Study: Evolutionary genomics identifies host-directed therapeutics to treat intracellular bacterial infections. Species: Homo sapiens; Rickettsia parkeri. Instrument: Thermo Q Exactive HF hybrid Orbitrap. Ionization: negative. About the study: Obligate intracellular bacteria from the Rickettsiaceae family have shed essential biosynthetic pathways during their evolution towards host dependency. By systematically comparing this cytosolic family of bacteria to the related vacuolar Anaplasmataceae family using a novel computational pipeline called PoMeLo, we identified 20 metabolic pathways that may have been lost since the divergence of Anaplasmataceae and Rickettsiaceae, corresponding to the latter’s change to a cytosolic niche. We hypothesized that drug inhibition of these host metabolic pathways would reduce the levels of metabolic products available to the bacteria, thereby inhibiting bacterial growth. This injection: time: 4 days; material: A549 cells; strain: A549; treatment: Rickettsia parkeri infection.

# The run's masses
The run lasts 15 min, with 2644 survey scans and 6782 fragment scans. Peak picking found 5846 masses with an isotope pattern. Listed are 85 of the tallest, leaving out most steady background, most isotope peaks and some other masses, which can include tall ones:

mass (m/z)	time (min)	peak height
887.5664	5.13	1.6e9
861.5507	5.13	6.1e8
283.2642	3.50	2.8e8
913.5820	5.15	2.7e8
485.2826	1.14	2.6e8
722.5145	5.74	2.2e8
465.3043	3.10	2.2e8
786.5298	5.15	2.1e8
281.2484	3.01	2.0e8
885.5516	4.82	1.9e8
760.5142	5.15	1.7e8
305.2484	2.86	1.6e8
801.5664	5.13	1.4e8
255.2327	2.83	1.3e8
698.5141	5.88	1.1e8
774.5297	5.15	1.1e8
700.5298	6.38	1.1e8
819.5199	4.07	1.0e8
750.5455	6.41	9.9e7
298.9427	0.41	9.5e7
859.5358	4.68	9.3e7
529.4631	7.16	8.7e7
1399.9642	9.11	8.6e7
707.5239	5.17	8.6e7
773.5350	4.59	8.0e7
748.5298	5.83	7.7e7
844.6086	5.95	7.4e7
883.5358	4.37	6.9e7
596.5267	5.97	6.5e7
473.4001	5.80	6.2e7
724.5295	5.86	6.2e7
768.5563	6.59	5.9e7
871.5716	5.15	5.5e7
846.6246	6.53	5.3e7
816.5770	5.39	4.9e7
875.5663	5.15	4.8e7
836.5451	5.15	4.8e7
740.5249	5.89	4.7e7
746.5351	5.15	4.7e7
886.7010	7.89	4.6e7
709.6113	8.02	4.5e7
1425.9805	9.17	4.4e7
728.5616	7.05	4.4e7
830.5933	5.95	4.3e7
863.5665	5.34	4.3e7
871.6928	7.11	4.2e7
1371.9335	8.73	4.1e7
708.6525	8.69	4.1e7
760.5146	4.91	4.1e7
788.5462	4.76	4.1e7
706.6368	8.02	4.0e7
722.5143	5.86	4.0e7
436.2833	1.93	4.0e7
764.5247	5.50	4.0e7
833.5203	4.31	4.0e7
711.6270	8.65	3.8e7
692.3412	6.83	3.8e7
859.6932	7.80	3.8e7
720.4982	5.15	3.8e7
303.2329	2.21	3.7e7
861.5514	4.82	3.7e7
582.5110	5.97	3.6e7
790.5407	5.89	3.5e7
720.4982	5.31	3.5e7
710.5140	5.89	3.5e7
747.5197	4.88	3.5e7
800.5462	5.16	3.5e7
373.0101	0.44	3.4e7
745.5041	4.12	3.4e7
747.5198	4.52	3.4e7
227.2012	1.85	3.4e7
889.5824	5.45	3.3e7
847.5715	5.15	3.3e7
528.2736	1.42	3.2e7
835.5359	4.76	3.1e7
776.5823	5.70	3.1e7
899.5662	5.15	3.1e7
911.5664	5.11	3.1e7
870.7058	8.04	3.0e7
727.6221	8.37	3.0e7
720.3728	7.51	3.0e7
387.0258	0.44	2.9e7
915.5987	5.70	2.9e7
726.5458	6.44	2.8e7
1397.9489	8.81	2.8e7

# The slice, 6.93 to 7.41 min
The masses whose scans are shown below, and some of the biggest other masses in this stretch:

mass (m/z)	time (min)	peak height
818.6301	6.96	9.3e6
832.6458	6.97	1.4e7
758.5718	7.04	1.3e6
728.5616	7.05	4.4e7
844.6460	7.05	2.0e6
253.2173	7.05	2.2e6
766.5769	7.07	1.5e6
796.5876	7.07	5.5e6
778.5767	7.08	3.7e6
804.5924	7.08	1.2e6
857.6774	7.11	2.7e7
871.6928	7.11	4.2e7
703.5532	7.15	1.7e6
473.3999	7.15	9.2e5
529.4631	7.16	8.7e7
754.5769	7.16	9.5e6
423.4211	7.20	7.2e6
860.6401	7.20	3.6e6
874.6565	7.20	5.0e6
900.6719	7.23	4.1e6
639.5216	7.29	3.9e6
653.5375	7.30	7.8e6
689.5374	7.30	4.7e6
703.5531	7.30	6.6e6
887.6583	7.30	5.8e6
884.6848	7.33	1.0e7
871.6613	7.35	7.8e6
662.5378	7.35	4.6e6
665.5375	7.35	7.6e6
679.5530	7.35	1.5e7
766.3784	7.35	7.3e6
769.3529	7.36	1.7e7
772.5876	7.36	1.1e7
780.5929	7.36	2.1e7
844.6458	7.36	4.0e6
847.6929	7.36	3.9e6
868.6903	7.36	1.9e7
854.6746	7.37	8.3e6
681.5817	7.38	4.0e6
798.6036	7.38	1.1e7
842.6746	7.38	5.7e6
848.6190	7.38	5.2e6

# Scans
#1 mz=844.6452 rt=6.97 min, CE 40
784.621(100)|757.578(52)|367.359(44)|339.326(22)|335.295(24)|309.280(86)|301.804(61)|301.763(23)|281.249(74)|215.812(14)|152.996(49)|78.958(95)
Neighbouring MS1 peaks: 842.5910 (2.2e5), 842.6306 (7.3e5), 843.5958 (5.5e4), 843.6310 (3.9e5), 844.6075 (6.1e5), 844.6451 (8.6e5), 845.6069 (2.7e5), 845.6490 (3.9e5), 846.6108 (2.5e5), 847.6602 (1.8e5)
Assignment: Tentative composition C47H91NO9P-. Confidence 0.66.
Fragment ions:
- 784.621: C45H87NO7P-
- 757.578: C46H80NO5P-•
- 367.359: C24H47O2-
- 339.326: C22H43O2-
- 335.295: C22H39O2-
- 309.280: C20H37O2-
- 281.249: C18H33O2-
- 152.996: C3H6O5P-

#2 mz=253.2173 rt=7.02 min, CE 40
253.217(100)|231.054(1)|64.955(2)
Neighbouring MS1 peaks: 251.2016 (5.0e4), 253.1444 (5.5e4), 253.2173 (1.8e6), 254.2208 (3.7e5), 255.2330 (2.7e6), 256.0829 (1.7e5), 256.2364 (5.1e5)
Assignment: Tentative composition C16H29O2-. This scan alone may not settle the call.

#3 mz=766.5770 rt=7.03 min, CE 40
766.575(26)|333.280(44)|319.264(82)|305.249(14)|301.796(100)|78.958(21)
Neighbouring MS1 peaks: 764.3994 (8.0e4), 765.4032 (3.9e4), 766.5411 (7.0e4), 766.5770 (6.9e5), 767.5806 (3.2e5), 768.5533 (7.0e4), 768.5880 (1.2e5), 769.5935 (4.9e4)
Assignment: Ion formula C44H81NO7P-; adduct and structure open. Confidence 0.99.
Fragment ions:
- 766.575: C44H81NO7P- (precursor)
- 333.280: C22H37O2-
- 319.264: C21H35O2-
- 78.958: O3P-

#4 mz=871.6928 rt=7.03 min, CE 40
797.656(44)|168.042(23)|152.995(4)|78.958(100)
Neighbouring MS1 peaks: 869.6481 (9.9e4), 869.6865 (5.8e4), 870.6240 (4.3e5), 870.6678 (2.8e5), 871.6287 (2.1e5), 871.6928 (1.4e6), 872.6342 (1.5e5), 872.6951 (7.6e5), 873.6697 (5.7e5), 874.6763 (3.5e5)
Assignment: Ion C49H96N2O8P-, likely [M+CH3COO]- of C47H93N2O6P; structure open.

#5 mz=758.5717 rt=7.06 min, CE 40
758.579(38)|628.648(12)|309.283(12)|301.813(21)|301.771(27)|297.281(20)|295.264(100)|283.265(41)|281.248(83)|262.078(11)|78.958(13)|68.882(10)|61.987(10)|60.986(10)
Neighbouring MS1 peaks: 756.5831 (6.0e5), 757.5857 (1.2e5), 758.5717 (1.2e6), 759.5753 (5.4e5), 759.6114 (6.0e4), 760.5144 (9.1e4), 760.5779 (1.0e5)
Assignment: Ion C42H81NO8P-, likely [M-H]- of C42H82NO8P; structure open. This scan alone may not settle the call. Confidence 0.92.
Fragment ions:
- 758.579: C42H81NO8P- (precursor)
- 295.264: C19H35O2-
- 281.248: C18H33O2-
- 78.958: O3P-

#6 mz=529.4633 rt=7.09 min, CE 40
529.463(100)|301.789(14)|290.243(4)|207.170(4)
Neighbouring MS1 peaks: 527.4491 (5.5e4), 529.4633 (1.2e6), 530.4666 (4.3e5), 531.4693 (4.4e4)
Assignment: Tentative composition C35H61O3-. This scan alone may not settle the call.

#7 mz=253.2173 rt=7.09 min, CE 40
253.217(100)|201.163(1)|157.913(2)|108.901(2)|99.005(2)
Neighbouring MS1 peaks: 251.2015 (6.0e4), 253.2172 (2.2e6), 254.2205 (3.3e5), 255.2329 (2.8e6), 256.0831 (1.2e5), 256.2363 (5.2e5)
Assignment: Tentative composition C16H29O2-. May be an in-source fragment.

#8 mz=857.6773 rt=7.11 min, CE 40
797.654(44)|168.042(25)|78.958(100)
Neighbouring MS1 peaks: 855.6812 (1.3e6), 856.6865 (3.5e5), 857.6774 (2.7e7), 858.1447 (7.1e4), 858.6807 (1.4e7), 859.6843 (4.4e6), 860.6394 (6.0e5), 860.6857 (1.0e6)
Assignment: Appears at about the same time as scan 4, and the two masses fit one molecule, C47H93N2O6P, as [M+CH3COO]- there and [M+HCOO]- here. SM 42:2;O2, C47H93N2O6P, [M+HCOO]-; sphingomyelin by its class-specific fragments. Sum composition; the individual chains are not resolved.
Fragment ions:
- 797.654: C46H90N2O6P-
- 168.042: C4H11NO4P-

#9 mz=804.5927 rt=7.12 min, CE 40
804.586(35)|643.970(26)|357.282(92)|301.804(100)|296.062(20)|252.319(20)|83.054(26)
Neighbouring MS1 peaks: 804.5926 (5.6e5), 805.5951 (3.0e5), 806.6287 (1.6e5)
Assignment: Tentative composition C47H83NO7P-. Much of the strong signal is not assigned to this ion.

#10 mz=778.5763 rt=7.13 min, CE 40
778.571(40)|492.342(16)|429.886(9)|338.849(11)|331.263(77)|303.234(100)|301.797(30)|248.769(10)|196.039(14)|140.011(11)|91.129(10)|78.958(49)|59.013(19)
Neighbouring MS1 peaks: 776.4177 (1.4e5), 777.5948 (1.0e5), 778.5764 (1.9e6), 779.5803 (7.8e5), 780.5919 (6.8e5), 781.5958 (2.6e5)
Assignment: Likely the lipid PE 40:3 (C45H84NO8P, [M-H-H2O]-). Another ion of the same compound would help confirm this. Confidence 0.72.
Fragment ions:
- 778.571: C45H81NO7P- (precursor)
- 331.263: C22H35O2-
- 196.039: C5H11NO5P-
- 140.011: C2H7NO4P-
- 78.958: O3P-

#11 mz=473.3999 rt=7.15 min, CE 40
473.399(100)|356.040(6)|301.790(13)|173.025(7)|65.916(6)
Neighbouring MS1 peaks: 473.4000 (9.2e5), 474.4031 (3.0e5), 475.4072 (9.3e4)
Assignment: Tentative composition C31H53O3-. This scan alone may not settle the call.

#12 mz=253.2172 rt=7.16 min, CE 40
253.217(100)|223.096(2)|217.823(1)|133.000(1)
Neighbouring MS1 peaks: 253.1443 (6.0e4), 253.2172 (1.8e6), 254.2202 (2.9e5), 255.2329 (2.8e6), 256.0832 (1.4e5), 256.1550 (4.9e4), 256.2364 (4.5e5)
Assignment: Tentative composition C16H29O2-. This scan alone may not settle the call.

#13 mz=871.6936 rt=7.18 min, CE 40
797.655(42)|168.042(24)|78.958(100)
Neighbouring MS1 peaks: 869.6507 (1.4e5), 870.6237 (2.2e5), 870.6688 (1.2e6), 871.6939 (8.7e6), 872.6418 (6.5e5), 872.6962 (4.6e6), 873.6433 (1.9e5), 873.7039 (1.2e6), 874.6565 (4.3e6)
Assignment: Elutes with scan 8, and the two masses fit one molecule, C47H93N2O6P, as [M+HCOO]- there and [M+CH3COO]- here. So this ion is probably C49H96N2O8P-.

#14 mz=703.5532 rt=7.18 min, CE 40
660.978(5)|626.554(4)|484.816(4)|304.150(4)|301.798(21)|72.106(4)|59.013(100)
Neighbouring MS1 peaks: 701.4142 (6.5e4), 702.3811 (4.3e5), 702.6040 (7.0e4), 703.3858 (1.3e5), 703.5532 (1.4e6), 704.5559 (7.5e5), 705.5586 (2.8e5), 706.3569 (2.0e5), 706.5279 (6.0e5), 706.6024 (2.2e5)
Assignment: Tentative composition C43H75O7-.

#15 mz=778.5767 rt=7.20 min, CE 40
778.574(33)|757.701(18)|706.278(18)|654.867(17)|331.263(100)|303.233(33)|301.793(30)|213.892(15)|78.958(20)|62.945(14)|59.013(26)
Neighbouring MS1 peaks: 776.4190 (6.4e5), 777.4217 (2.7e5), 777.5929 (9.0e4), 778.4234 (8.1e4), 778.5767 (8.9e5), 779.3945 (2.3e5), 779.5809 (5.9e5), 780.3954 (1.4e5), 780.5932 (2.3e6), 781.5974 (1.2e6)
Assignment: Tentative composition C45H81NO7P-. This scan alone may not settle the call.

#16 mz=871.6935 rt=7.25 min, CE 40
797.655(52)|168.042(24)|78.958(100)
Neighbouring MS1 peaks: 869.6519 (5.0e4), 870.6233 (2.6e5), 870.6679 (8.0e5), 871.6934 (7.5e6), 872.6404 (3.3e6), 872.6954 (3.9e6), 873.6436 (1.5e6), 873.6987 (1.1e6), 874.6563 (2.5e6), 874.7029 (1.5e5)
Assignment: Comes out with scan 8, and the two masses fit one molecule, C47H93N2O6P, as [M+HCOO]- there and [M+CH3COO]- here. So this ion is probably C49H96N2O8P-.

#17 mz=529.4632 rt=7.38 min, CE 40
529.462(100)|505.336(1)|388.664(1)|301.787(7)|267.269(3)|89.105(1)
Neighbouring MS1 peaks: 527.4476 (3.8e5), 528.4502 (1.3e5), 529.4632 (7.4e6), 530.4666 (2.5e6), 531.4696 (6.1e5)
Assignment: Tentative composition C35H61O3-.

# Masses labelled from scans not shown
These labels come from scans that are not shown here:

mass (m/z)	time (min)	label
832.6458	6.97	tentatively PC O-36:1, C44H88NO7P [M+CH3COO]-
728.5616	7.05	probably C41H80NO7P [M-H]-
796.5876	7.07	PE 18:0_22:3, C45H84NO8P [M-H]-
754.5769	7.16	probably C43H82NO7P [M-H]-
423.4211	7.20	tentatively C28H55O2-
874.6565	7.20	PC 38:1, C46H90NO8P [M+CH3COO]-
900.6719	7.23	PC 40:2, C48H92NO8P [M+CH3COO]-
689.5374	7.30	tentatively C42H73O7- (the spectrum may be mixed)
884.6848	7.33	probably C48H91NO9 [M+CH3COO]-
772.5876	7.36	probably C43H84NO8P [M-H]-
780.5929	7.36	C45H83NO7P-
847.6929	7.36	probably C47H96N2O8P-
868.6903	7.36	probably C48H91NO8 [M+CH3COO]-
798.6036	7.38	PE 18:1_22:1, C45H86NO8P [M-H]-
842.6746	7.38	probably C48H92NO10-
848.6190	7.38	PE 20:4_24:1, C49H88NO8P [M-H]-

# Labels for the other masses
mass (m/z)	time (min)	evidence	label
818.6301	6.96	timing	probably [M+HCOO]- of the molecule that gives 832.6458 (tentatively PC O-36:1)
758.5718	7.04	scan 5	probably C42H82NO8P [M-H]-
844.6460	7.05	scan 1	tentatively C47H91NO9P-
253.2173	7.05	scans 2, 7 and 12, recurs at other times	tentatively C16H29O2- (perhaps background, or a peak's tail)
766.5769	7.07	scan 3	C44H81NO7P-
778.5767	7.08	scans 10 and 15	likely PE 40:3, C45H84NO8P [M-H-H2O]-
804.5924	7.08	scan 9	tentatively C47H83NO7P- (the spectrum may be mixed)
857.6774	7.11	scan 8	SM 42:2;O2, C47H93N2O6P [M+HCOO]-
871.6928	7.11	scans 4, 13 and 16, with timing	probably [M+CH3COO]- of the molecule that gives 857.6774 (SM 42:2;O2)
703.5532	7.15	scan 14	tentatively C43H75O7-
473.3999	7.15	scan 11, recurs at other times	tentatively C31H53O3- (perhaps background, or a peak's tail)
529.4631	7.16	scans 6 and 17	tentatively C35H61O3-
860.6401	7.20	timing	probably [M+HCOO]- of the molecule that gives 874.6565 (PC 38:1)
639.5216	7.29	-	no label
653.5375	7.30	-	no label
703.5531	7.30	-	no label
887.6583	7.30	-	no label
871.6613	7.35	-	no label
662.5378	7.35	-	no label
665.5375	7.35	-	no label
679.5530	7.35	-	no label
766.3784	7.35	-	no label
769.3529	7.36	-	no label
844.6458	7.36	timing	probably [M+Cl]- of the molecule that gives 868.6903 (C48H91NO8)
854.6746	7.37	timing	probably [M+HCOO]- of the molecule that gives 868.6903 (C48H91NO8)
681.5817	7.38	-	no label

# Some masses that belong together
- At 6.97 min, 2 masses probably come from one molecule, tentatively PC O-36:1 (C44H88NO7P): 832.6458 [M+CH3COO]- and 818.6301 [M+HCOO]-.
- At 7.11 min, 2 masses probably come from one molecule, SM 42:2;O2 (C47H93N2O6P): 857.6774 [M+HCOO]- and 871.6928 [M+CH3COO]-.
- At 7.20 min, 2 masses probably come from one molecule, PC 38:1 (C46H90NO8P): 874.6565 [M+CH3COO]- and 860.6401 [M+HCOO]-.
- At 7.36 min, 3 masses probably come from one molecule, C48H91NO8: 868.6903 [M+CH3COO]-, 854.6746 [M+HCOO]- and 844.6458 [M+Cl]-.